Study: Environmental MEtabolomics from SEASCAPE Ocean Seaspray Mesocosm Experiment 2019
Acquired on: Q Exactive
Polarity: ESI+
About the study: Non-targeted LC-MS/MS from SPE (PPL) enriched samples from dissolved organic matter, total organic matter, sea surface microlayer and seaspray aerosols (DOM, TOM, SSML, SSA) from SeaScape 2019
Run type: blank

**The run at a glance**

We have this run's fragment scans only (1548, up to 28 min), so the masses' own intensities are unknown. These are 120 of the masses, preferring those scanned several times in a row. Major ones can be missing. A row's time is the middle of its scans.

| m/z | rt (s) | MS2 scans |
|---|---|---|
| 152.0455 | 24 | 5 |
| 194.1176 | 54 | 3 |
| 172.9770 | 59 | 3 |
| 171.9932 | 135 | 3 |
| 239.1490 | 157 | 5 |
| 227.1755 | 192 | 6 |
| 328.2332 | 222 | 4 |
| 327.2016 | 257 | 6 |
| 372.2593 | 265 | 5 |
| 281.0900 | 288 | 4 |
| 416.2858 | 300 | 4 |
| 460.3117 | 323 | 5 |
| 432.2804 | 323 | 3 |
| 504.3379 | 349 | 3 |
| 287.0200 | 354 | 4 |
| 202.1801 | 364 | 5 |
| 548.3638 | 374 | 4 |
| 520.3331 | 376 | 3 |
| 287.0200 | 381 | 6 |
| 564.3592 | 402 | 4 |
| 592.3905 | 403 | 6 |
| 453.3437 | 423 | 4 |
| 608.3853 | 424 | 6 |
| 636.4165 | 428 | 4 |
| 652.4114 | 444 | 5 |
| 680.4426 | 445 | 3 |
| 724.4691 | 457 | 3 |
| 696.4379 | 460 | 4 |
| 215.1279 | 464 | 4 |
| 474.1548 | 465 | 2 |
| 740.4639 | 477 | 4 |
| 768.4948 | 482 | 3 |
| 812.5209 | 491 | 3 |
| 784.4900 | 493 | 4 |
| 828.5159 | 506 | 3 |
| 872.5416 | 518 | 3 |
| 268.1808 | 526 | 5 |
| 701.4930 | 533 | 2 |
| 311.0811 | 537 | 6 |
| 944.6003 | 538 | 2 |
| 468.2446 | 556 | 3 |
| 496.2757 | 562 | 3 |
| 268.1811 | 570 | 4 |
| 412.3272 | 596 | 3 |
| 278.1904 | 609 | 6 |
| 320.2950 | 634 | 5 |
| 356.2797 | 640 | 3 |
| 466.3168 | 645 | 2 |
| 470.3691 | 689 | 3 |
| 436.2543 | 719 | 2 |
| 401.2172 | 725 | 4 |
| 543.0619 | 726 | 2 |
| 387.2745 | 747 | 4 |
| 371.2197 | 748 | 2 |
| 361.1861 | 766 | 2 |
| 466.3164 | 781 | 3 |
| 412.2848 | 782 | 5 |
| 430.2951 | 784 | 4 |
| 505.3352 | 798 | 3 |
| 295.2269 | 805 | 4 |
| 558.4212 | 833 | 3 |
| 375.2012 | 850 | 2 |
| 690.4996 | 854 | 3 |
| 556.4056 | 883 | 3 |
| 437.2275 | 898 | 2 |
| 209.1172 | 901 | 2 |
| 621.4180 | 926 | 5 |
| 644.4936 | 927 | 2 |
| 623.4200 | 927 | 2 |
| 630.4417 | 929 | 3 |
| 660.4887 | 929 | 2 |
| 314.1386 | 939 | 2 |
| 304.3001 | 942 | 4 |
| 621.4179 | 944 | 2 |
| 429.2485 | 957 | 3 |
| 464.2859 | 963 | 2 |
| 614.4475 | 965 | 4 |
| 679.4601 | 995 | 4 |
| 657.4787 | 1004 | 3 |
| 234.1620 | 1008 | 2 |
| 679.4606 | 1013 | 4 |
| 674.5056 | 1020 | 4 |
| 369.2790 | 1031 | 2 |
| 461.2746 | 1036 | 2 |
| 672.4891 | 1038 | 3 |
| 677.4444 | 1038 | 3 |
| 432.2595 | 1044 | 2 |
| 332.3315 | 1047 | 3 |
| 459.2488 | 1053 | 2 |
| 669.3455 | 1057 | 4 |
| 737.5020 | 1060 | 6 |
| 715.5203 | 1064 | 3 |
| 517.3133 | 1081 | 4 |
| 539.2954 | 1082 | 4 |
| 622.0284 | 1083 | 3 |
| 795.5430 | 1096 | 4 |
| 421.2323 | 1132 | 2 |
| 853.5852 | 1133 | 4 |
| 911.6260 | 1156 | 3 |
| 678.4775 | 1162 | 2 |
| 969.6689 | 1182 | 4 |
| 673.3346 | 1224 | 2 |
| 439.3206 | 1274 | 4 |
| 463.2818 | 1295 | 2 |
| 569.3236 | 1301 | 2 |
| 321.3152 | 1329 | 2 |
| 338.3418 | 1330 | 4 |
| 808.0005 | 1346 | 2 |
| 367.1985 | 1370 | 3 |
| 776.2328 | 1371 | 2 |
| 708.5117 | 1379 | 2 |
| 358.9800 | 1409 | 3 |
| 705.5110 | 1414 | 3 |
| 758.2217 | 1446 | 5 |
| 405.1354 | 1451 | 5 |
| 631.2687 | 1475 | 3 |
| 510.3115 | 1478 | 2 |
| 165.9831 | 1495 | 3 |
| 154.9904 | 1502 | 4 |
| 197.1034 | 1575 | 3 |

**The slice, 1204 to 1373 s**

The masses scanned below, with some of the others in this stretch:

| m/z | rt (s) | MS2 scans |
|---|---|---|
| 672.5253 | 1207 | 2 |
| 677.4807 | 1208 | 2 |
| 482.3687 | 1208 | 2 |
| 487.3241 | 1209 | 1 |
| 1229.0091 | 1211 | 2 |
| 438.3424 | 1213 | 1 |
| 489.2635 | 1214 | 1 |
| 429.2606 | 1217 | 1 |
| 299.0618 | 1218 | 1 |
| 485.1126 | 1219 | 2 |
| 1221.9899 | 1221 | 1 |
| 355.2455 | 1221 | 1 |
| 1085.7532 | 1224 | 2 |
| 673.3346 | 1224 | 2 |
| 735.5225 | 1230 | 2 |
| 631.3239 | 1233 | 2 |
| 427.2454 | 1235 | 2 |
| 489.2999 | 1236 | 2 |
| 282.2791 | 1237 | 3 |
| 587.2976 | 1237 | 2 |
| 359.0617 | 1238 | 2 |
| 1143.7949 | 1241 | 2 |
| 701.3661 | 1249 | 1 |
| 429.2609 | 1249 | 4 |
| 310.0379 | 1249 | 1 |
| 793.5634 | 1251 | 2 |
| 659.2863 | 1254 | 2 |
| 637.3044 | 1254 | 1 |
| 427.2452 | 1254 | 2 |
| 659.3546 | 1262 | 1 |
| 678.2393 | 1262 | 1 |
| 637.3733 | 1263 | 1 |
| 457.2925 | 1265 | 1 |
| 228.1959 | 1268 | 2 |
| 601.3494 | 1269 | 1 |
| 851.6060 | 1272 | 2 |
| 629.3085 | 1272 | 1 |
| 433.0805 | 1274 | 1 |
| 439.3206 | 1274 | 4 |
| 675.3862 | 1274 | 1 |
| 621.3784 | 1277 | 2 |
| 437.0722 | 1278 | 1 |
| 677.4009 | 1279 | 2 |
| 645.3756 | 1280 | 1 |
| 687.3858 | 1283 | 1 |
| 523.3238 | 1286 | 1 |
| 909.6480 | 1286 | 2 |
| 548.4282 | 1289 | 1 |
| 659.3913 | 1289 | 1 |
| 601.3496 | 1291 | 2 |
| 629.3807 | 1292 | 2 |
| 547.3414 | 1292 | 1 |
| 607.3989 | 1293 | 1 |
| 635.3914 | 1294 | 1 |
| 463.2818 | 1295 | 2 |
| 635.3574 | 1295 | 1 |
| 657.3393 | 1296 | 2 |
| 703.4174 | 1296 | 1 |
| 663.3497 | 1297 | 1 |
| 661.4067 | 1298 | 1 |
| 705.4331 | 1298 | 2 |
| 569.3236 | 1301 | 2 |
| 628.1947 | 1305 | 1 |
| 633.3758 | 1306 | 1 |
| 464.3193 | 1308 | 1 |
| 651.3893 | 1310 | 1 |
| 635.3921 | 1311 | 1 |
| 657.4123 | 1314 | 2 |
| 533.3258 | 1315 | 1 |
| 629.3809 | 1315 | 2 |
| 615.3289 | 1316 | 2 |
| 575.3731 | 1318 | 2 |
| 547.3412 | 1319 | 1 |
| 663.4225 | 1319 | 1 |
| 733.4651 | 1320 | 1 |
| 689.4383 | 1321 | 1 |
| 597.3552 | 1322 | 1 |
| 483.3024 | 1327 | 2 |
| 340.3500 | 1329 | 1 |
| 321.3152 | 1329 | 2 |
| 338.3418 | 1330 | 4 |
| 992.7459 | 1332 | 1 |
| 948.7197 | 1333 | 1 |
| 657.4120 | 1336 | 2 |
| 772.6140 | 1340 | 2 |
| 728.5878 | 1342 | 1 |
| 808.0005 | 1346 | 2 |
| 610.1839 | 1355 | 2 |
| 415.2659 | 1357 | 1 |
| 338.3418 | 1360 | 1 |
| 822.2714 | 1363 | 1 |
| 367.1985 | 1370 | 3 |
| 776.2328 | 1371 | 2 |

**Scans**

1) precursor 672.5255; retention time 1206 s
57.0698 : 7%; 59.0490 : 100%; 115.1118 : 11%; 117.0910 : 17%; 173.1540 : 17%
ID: C34H74NO11+; most likely C34H70O11 as [M+NH4]+. No structure assigned.
Structure candidates for C34H70O11 [M+NH4]+, most likely first:
  CCCCOC(C)COC(C)COC(C)COC(C)COC(C)COC(C)COC(C)COC(C)COC(C)COC(C)CO: 0.20
  CCCCOCC(C)OCC(C)OCC(C)OCC(C)OCC(C)OCC(C)OCC(C)OCC(C)OCC(C)OCC(C)O (in silico): 0.18
  not listed: 0.62
Peaks:
  173.1540 C10H21O2+
  117.0910 C6H13O2+
  115.1118 C7H15O+
  59.0490 C3H7O+
  57.0698 C4H9+

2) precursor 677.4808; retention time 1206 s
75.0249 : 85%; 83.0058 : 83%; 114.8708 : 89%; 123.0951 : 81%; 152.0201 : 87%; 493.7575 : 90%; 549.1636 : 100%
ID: Elutes with scan 1, and together they fit one molecule, C34H70O11, as [M+NH4]+ there and [M+Na]+ here. So this ion is probably C34H70NaO11+.

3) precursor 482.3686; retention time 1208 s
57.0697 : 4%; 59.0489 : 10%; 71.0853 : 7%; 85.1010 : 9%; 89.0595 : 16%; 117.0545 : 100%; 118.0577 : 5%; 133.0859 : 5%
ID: C24H52NO8+; most likely C24H48O8 as [M+NH4]+. No structure assigned. Class: Carboxylic acids and derivatives.
Structure candidates for C24H48O8 [M+NH4]+, most likely first:
  CCCCCCCCCCCOCCOCCOCCOCCOCCOCC(=O)OC (in silico): 0.17
  not listed: 0.83
Peaks:
  133.0859 C6H13O3+
  117.0545 C5H9O3+
  89.0595 C4H9O2+
  85.1010 C6H13+
  71.0853 C5H11+
  59.0489 C3H7O+
  57.0697 C4H9+

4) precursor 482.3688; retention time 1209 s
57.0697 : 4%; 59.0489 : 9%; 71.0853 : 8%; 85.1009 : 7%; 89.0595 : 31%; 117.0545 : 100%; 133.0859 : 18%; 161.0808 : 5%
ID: C24H52NO8+; most likely C24H48O8 as [M+NH4]+. No structure assigned.
Structure candidates for C24H48O8 [M+NH4]+, most likely first:
  CCCCCCCCCCCOCCOCCOCCOCCOCCOCC(=O)OC (in silico): 0.17
  not listed: 0.83
Peaks:
  161.0808 C7H13O4+
  133.0859 C6H13O3+
  117.0545 C5H9O3+
  89.0595 C4H9O2+
  85.1009 C6H13+
  71.0853 C5H11+
  59.0489 C3H7O+
  57.0697 C4H9+

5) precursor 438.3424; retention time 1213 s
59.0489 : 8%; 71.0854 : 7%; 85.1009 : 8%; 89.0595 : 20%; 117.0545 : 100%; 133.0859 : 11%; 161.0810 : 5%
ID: C22H48NO7+; most likely C22H44O7 as [M+NH4]+. No structure assigned.
Structure candidates for C22H44O7 [M+NH4]+, most likely first:
  CCCCCCCCCCCOCCOCCOCCOCCOCC(=O)OC (in silico): 0.17
  not listed: 0.83
Peaks:
  161.0810 C7H13O4+
  133.0859 C6H13O3+
  117.0545 C5H9O3+
  89.0595 C4H9O2+
  85.1009 C6H13+
  71.0854 C5H11+
  59.0489 C3H7O+

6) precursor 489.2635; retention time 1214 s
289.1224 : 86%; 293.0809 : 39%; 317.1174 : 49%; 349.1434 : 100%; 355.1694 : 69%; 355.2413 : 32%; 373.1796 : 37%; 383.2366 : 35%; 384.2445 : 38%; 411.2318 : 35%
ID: Precursor ion composition C31H37O5+; no structure assigned.
Peaks:
  411.2318 C29H31O2+ (loss of C2H6O3)
  384.2445 C28H32O+•
  383.2366 C28H31O+
  373.1796 C25H25O3+
  355.2413 C27H31+
  355.1694 C25H23O2+
  349.1434 C22H21O4+
  317.1174 C21H17O3+
  293.0809 C18H13O4+
  289.1224 C20H17O2+

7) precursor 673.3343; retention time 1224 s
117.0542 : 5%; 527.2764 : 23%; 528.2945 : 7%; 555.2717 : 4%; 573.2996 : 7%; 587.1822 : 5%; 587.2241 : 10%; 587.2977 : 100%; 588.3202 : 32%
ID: Neutral losses: C6H10O4 to 527.2764. By mass alone: 117.0542 C5H9O3+.

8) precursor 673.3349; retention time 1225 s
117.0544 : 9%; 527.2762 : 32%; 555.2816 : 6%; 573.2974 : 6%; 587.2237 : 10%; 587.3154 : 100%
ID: Neutral losses: C6H10O4 to 527.2762. By mass alone: 117.0544 C5H9O3+.

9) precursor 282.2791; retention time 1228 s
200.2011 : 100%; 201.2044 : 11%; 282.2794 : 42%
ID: C18H36NO+; most likely C18H35NO as [M+H]+. No structure assigned.
Structure candidates for C18H35NO [M+H]+, most likely first:
  N-cyclohexyldodecanamide, CCCCCCCCCCCC(=O)NC1CCCCC1: 0.46
  not listed: 0.54
Peaks:
  282.2794 C18H36NO+ (precursor)
  200.2011 C12H26NO+ (loss of C6H10)

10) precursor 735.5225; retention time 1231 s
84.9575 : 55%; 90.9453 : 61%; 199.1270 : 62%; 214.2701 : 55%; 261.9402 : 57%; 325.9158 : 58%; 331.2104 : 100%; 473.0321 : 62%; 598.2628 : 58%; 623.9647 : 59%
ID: Tentative composition C37H76NaO12+. This ion alone may not settle the call.

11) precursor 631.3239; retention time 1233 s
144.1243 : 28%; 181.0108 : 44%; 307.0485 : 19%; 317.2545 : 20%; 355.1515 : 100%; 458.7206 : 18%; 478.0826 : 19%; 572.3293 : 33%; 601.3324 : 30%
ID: Tentative composition C36H48NaO8+. This scan alone may not settle the call.

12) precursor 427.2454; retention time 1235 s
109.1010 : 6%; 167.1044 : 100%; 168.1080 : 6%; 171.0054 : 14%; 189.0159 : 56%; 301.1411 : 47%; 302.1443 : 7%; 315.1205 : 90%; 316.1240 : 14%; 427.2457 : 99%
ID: C24H36NaO5+; most likely C24H36O5 as [M+Na]+. No structure assigned.
Structure candidates for C24H36O5 [M+Na]+, most likely first:
  CCCCC(CC)COC(=O)c1ccccc1C(=O)OCC(CC)CCC(C)=O (in silico): 0.08
  2-O-octanoyl 1-O-octyl benzene-1,2-dicarboxylate, CCCCCCCCOC(=O)c1ccccc1C(=O)OC(=O)CCCCCCC: 0.05
  not listed: 0.87
Peaks:
  427.2457 C24H36NaO5+ (precursor)
  315.1205 C16H20NaO5+
  301.1411 C16H22NaO4+
  189.0159 C8H6NaO4+
  167.1044 C8H16NaO2+
  109.1010 C8H13+

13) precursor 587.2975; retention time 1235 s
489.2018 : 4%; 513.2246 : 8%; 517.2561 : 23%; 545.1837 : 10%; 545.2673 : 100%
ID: Tentative composition C34H44NaO7+. This scan alone may not settle the call. Some main peaks are unassigned, so the spectrum may be mixed.

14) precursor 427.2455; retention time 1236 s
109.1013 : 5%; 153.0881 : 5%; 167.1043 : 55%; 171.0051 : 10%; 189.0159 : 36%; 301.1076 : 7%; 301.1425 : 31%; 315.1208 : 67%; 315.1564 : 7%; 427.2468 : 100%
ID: C24H36NaO5+; most likely C24H36O5 as [M+Na]+. No structure assigned.
Structure candidates for C24H36O5 [M+Na]+, most likely first:
  CCCCC(CC)COC(=O)c1ccccc1C(=O)OCC(CC)CCC(C)=O (in silico): 0.08
  2-O-octanoyl 1-O-octyl benzene-1,2-dicarboxylate, CCCCCCCCOC(=O)c1ccccc1C(=O)OC(=O)CCCCCCC: 0.05
  not listed: 0.87
Peaks:
  427.2468 C24H36NaO5+ (precursor)
  315.1564 C17H24NaO4+
  315.1208 C16H20NaO5+
  301.1425 C18H21O4+
  189.0159 C8H6NaO4+
  167.1043 C8H16NaO2+
  153.0881 C7H14NaO2+
  109.1013 C8H13+

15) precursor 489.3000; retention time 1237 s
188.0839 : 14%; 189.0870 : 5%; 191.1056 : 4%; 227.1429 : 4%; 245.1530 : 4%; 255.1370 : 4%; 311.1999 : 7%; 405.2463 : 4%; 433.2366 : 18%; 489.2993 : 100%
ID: Neutral losses: C4H8 to 433.2366.

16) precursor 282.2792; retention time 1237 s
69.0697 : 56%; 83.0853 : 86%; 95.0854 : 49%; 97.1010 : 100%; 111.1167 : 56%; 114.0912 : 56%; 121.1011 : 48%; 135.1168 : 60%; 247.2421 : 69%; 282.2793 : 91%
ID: Tentatively the lipid FA 18:1 amide (C18H35NO, [M+H]+).
Peaks:
  282.2793 C18H36NO+ (precursor)
  247.2421 C18H31+ (loss of H2O + NH3)
  135.1168 C10H15+
  121.1011 C9H13+
  114.0912 C6H12NO+
  111.1167 C8H15+
  97.1010 C7H13+
  95.0854 C7H11+
  83.0853 C6H11+
  69.0697 C5H9+

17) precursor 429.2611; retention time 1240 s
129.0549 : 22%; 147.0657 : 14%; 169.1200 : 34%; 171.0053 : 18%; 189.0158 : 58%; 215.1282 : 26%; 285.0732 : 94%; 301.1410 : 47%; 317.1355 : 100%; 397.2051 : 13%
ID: Ion formula C24H38NaO5+; adduct and structure open.
Peaks:
  317.1355 C16H22NaO5+
  301.1410 C16H22NaO4+
  215.1282 C11H19O4+
  189.0158 C8H6NaO4+
  169.1200 C8H18NaO2+
  147.0657 C6H11O4+
  129.0549 C6H9O3+

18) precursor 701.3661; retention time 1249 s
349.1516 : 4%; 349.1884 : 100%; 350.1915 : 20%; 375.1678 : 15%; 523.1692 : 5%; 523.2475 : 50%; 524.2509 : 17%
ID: Ranked ion formulas (unconfirmed): C41H48F3N4O3+, score 0.48.

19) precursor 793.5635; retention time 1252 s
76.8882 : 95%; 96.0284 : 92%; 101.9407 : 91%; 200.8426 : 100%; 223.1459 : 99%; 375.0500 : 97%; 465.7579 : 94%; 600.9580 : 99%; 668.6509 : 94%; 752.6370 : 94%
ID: Tentative composition C40H82NaO13+. This ion alone may not settle the call.

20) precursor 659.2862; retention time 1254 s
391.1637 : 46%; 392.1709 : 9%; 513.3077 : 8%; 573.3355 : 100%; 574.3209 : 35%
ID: Tentative composition C33H50NaO8P2+. This ion alone may not settle the call.

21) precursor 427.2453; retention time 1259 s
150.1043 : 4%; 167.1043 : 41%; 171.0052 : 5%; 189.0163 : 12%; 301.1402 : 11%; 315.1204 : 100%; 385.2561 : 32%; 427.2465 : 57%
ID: C24H36NaO5+; most likely C24H36O5 as [M+Na]+. No structure assigned. Class: Benzene and substituted derivatives.
Structure candidates for C24H36O5 [M+Na]+, most likely first:
  CCCCC(CC)COC(=O)c1ccccc1C(=O)OCC(CC)CCC(C)=O (in silico): 0.08
  2-O-octanoyl 1-O-octyl benzene-1,2-dicarboxylate, CCCCCCCCOC(=O)c1ccccc1C(=O)OC(=O)CCCCCCC: 0.05
  not listed: 0.87
Peaks:
  427.2465 C24H36NaO5+ (precursor)
  315.1204 C16H20NaO5+
  301.1402 C16H22NaO4+
  189.0163 C8H6NaO4+
  167.1043 C8H16NaO2+

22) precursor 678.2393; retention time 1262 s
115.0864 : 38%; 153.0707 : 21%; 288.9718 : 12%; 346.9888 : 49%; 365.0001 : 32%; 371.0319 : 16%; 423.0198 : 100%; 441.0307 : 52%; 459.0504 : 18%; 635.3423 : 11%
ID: By mass alone: 115.0864 C5H11N2O+.

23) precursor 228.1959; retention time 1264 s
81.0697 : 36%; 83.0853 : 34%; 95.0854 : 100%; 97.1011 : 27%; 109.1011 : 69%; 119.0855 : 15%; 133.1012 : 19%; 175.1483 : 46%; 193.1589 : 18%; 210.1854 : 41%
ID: Ion formula C13H26NO2+; adduct and structure open.
Peaks:
  210.1854 C13H24NO+ (loss of H2O)
  193.1589 C13H21O+ (loss of H2O + NH3)
  175.1483 C13H19+ (loss of 2 H2O + NH3)
  133.1012 C10H13+
  119.0855 C9H11+
  109.1011 C8H13+
  97.1011 C7H13+
  95.0854 C7H11+
  83.0853 C6H11+
  81.0697 C6H9+

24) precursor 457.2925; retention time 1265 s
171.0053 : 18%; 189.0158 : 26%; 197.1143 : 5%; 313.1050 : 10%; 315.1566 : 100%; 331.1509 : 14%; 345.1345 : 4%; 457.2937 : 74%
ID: C26H42NaO5+; most likely C26H42O5 as [M+Na]+. No structure assigned.
Peaks:
  457.2937 C26H42NaO5+ (precursor)
  331.1509 C17H24NaO5+
  315.1566 C17H24NaO4+
  197.1143 C9H18NaO3+
  189.0158 C8H6NaO4+

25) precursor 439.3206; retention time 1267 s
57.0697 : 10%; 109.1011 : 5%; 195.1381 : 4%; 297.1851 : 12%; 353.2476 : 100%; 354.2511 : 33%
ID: Ion formula C29H43O3+; adduct and structure open.
Peaks:
  353.2476 C24H33O2+ (loss of C5H10O)
  297.1851 C20H25O2+
  195.1381 C12H19O2+
  109.1011 C8H13+
  57.0697 C4H9+

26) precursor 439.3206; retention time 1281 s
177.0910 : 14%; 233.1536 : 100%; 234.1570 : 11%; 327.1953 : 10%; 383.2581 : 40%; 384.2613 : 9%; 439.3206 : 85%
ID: C29H43O3+; most likely C29H42O3 as [M+H]+. No structure assigned.
Peaks:
  439.3206 C29H43O3+ (precursor)
  383.2581 C25H35O3+ (loss of C4H8)
  327.1953 C21H27O3+
  233.1536 C15H21O2+
  177.0910 C11H13O2+

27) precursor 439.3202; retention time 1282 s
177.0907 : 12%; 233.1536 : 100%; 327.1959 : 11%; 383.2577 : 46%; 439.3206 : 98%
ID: C29H43O3+; most likely C29H42O3 as [M+H]+. No structure assigned.
Structure candidates for C29H42O3 [M+H]+, most likely first:
  bis(3,5-ditert-butyl-4-hydroxyphenyl)methanone, CC(C)(C)c1cc(C(=O)c2cc(C(C)(C)C)c(O)c(C(C)(C)C)c2)cc(C(C)(C)C)c1O: 0.24
  (2,4-ditert-butylphenyl) 3,5-ditert-butyl-4-hydroxybenzoate, CC(C)(C)c1ccc(OC(=O)c2cc(C(C)(C)C)c(O)c(C(C)(C)C)c2)c(C(C)(C)C)c1: 0.17
  bis(2,5-ditert-butyl-4-hydroxyphenyl)methanone, CC(C)(C)c1cc(C(=O)c2cc(C(C)(C)C)c(O)cc2C(C)(C)C)c(C(C)(C)C)cc1O: 0.05
  bis(2,6-ditert-butyl-4-hydroxyphenyl)methanone, CC(C)(C)c1cc(O)cc(C(C)(C)C)c1C(=O)c1c(C(C)(C)C)cc(O)cc1C(C)(C)C: 0.03
  bis(2,3-ditert-butyl-4-hydroxyphenyl)methanone, CC(C)(C)c1c(O)ccc(C(=O)c2ccc(O)c(C(C)(C)C)c2C(C)(C)C)c1C(C)(C)C: 0.03
  not listed: 0.48
Peaks:
  439.3206 C29H43O3+ (precursor)
  383.2577 C25H35O3+ (loss of C4H8)
  327.1959 C21H27O3+
  233.1536 C15H21O2+
  177.0907 C11H13O2+

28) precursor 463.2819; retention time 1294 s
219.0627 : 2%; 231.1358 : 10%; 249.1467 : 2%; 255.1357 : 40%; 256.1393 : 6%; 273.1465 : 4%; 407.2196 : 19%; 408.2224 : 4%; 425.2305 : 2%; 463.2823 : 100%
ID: C28H40NaO4+; most likely C28H40O4 as [M+Na]+. No structure assigned.
Structure candidates for C28H40O4 [M+Na]+, most likely first:
  CCCCCC=CC(C)=CC=CC(=O)OC1CCC2C(O)c3occ(C)c3CC2(C)C1C: 0.06
  CCCCCC=CC(C)=CC=CC(=O)OC1CCC2C(=O)C(=O)C(=C(C)C)CC2(C)C1C (in silico): 0.06
  not listed: 0.88
Peaks:
  463.2823 C28H40NaO4+ (precursor)
  407.2196 C24H32NaO4+ (loss of C4H8)
  273.1465 C15H22NaO3+
  255.1357 C15H20NaO2+
  249.1467 C13H22NaO3+
  231.1358 C13H20NaO2+
  219.0627 C10H12NaO4+

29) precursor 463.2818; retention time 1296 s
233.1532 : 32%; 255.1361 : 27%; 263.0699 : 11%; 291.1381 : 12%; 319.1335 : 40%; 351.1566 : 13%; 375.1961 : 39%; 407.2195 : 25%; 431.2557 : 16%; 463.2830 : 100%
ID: Ion formula C28H40NaO4+; adduct and structure open. This scan alone may not settle the call.

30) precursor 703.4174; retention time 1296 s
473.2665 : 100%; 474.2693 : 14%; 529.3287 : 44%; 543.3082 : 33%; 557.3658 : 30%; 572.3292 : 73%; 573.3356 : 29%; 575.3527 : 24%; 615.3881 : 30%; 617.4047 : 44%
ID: Ranked ion formulas (unconfirmed): C33H64N2NaO10S+, score 0.19.

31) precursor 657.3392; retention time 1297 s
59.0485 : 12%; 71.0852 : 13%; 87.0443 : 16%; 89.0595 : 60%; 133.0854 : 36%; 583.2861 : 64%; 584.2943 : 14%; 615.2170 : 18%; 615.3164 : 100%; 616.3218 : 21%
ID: By mass alone: 133.0854 C6H13O3+, 89.0595 C4H9O2+, 87.0443 C4H7O2+, 71.0852 C5H11+. Possible markers: 133.0854 (polyethylene glycol unit), 89.0595 (polyethylene glycol unit).

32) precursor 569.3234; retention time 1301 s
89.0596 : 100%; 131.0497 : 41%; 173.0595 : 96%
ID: Tentative composition C35H46NaO5+. This ion alone may not settle the call.
Peaks:
  173.0595 C11H9O2+
  131.0497 C9H7O+

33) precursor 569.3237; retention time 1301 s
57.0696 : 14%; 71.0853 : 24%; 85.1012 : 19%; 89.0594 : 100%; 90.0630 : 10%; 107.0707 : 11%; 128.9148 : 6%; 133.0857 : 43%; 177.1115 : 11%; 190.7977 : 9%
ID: Tentative composition C35H46NaO5+. This ion alone may not settle the call.
Peaks:
  107.0707 C4H11O3+
  85.1012 C6H13+
  71.0853 C5H11+
  57.0696 C4H9+

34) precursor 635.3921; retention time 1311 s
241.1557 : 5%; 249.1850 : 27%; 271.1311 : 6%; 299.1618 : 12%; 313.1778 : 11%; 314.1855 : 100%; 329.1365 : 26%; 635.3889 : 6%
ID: Ranked ion formulas (unconfirmed): C37H56NaO7+, score 0.38.

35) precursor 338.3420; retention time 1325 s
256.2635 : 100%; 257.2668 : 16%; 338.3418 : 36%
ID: [M+H]+ of C22H43NO; probably N-cyclohexylhexadecanamide, CCCCCCCCCCCCCCCC(=O)NC1CCCCC1 or a near isomer.
Peaks:
  338.3418 C22H44NO+ (precursor)
  256.2635 C16H34NO+ (loss of C6H10)

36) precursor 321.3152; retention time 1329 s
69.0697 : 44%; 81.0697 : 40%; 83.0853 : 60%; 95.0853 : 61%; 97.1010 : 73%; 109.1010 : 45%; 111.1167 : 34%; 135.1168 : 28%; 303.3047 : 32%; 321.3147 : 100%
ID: Comes out with scan 35, and the two masses fit one molecule, C22H43NO, as [M+H]+ there and [M+H-NH3]+ here. The ion is then C22H41O+.
Peaks:
  321.3147 C22H41O+ (precursor)
  303.3047 C22H39+ (loss of H2O)
  135.1168 C10H15+
  111.1167 C8H15+
  109.1010 C8H13+
  97.1010 C7H13+
  95.0853 C7H11+
  83.0853 C6H11+
  81.0697 C6H9+
  69.0697 C5H9+

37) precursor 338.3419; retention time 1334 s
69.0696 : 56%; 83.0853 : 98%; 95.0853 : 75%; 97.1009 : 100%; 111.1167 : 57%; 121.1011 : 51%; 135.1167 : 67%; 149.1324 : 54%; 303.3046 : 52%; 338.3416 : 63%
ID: C22H44NO+; most likely C22H43NO as [M+H]+. No structure assigned.
Peaks:
  338.3416 C22H44NO+ (precursor)
  303.3046 C22H39+ (loss of H2O + NH3)
  149.1324 C11H17+
  135.1167 C10H15+
  121.1011 C9H13+
  111.1167 C8H15+
  97.1009 C7H13+
  95.0853 C7H11+
  83.0853 C6H11+
  69.0696 C5H9+

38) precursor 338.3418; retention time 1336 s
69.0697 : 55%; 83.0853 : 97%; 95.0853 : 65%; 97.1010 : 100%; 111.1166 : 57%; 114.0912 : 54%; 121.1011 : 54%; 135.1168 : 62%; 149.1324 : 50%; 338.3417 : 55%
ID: C22H44NO+; most likely C22H43NO as [M+H]+. No structure assigned.
Peaks:
  338.3417 C22H44NO+ (precursor)
  149.1324 C11H17+
  135.1168 C10H15+
  121.1011 C9H13+
  114.0912 C6H12NO+
  111.1166 C8H15+
  97.1010 C7H13+
  95.0853 C7H11+
  83.0853 C6H11+
  69.0697 C5H9+

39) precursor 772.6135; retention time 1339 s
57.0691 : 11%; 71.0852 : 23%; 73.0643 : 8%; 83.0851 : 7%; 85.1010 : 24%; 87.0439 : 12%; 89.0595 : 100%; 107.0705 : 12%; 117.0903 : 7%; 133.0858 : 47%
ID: Tentatively CCCCCCCCCCCCCCCCCCOCCOCCOCCOCCOCCOCCOCCOCCOCCOCCOCCO or a related isomer (C40H82O12, [M+NH4]+). Class: Organooxygen compounds.
Peaks:
  133.0858 C6H13O3+
  117.0903 C6H13O2+
  107.0705 C4H11O3+
  89.0595 C4H9O2+
  87.0439 C4H7O2+
  85.1010 C6H13+
  83.0851 C6H11+
  73.0643 C4H9O+
  71.0852 C5H11+
  57.0691 C4H9+

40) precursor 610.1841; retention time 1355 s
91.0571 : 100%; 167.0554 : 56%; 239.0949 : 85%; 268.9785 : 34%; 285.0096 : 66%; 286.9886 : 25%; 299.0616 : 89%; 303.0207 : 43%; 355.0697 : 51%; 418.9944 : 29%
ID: Likely siloxane background ion.

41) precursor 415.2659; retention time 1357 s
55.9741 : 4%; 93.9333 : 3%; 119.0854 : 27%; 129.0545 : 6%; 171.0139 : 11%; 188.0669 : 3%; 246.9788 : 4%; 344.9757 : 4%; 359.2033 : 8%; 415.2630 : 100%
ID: Neutral losses: C4H8 to 359.2033. By mass alone: 129.0545 C6H9O3+, 119.0854 C9H11+.

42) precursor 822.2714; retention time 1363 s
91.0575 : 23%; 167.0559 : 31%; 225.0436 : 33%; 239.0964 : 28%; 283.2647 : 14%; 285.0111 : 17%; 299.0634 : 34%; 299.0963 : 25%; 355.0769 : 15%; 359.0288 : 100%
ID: Likely siloxane background ion. This scan alone may not settle the call.

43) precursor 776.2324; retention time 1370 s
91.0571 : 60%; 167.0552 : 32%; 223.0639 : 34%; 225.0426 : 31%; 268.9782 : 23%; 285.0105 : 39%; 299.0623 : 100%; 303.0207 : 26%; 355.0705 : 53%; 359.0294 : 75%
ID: Likely siloxane background ion.

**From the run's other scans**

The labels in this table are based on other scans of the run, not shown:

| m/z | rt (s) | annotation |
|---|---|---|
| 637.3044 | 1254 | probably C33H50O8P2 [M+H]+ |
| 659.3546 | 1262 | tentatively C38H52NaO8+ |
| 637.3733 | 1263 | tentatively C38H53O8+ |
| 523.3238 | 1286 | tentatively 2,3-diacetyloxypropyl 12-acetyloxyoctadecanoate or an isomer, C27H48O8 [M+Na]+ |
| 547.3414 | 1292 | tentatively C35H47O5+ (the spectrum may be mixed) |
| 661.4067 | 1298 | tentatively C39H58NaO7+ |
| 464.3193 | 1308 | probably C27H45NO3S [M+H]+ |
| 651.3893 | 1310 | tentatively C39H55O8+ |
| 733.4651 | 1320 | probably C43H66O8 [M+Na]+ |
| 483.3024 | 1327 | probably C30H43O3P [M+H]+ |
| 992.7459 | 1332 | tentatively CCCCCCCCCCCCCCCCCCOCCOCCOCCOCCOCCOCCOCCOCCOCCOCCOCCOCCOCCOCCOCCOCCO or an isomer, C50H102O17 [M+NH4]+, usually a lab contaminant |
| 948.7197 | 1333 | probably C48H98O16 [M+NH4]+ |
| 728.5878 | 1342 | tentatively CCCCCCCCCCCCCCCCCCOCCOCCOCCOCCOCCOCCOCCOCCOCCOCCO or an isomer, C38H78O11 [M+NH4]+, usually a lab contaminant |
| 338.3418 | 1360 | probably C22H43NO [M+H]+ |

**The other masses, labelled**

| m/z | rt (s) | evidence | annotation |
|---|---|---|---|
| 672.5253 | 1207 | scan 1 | probably C34H70O11 [M+NH4]+ |
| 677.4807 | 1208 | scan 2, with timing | probably [M+Na]+ of the molecule that gives 672.5253 (C34H70O11) |
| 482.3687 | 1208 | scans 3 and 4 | probably C24H48O8 [M+NH4]+ |
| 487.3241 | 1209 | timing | probably [M+Na]+ of the molecule that gives 482.3687 (C24H48O8) |
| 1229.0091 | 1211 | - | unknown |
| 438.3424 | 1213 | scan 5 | probably C22H44O7 [M+NH4]+ |
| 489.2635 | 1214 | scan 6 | C31H37O5+ |
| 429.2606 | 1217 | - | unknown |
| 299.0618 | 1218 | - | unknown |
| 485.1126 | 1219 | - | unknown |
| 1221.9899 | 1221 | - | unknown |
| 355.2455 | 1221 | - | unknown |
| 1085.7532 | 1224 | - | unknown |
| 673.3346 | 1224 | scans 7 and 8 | unknown |
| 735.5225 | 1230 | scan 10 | tentatively C37H76NaO12+ |
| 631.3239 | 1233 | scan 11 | tentatively C36H48NaO8+ |
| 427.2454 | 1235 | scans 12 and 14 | probably C24H36O5 [M+Na]+ |
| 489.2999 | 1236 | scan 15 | unknown |
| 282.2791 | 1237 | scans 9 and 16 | tentatively FA 18:1 amide, C18H35NO [M+H]+, usually a lab contaminant |
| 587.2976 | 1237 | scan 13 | tentatively C34H44NaO7+ (the spectrum may be mixed) |
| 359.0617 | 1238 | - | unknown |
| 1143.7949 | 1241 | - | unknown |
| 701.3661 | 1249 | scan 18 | unknown |
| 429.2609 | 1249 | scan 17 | C24H38NaO5+ |
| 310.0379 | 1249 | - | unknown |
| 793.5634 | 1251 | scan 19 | tentatively C40H82NaO13+ |
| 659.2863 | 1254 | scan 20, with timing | probably [M+Na]+ of the molecule that gives 637.3044 (C33H50O8P2) |
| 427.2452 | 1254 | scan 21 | probably C24H36O5 [M+Na]+ |
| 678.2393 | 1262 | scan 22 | unknown |
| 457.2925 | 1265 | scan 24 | probably C26H42O5 [M+Na]+ |
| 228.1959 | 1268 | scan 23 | C13H26NO2+ |
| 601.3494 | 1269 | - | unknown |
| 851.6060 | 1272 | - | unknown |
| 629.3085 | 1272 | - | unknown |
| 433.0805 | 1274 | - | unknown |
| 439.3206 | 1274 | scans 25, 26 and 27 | probably C29H42O3 [M+H]+ |
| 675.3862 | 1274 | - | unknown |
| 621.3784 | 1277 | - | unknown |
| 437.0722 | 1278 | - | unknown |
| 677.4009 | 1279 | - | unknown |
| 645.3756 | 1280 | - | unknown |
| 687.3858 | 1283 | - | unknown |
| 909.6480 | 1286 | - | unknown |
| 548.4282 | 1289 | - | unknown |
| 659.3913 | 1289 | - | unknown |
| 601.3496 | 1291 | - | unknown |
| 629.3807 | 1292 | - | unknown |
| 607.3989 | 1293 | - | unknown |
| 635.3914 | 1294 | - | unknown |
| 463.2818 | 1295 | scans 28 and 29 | probably C28H40O4 [M+Na]+ |
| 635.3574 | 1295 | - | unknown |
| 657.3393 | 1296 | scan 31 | unknown |
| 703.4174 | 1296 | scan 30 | unknown |
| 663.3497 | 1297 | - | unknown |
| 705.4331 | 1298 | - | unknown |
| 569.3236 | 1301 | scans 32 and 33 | tentatively C35H46NaO5+ |
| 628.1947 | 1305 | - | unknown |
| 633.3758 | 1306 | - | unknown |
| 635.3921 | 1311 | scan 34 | unknown |
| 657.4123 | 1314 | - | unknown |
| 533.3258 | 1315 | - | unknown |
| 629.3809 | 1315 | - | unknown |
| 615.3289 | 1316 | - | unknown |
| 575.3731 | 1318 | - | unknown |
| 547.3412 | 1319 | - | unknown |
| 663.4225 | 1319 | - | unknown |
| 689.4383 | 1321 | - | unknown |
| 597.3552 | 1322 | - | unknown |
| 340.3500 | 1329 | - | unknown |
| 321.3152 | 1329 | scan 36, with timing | probably [M+H-NH3]+ of the molecule that gives 338.3418 (likely N-cyclohexylhexadecanamide or an isomer), usually a lab contaminant |
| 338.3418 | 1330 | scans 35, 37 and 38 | likely N-cyclohexylhexadecanamide or an isomer, C22H43NO [M+H]+, usually a lab contaminant |
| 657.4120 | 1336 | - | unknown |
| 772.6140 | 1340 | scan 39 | tentatively CCCCCCCCCCCCCCCCCCOCCOCCOCCOCCOCCOCCOCCOCCOCCOCCOCCO or an isomer, C40H82O12 [M+NH4]+, usually a lab contaminant |
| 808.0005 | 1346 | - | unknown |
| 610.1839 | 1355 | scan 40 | probably a siloxane background ion |
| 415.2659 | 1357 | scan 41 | unknown |
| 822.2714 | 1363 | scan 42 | probably a siloxane background ion |
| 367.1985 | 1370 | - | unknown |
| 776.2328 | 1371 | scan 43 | probably a siloxane background ion |

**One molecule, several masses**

- At 1207 s, 2 masses probably come from one molecule, C34H70O11: 672.5253 [M+NH4]+ and 677.4807 [M+Na]+.
- At 1208 s, 2 masses probably come from one molecule, C24H48O8: 482.3687 [M+NH4]+ and 487.3241 [M+Na]+.
- At 1254 s, 2 masses probably come from one molecule, C33H50O8P2: 637.3044 [M+H]+ and 659.2863 [M+Na]+.
- At 1330 s, 2 masses probably come from one molecule, likely N-cyclohexylhexadecanamide or an isomer (C22H43NO), usually a lab contaminant: 338.3418 [M+H]+ and 321.3152 [M+H-NH3]+.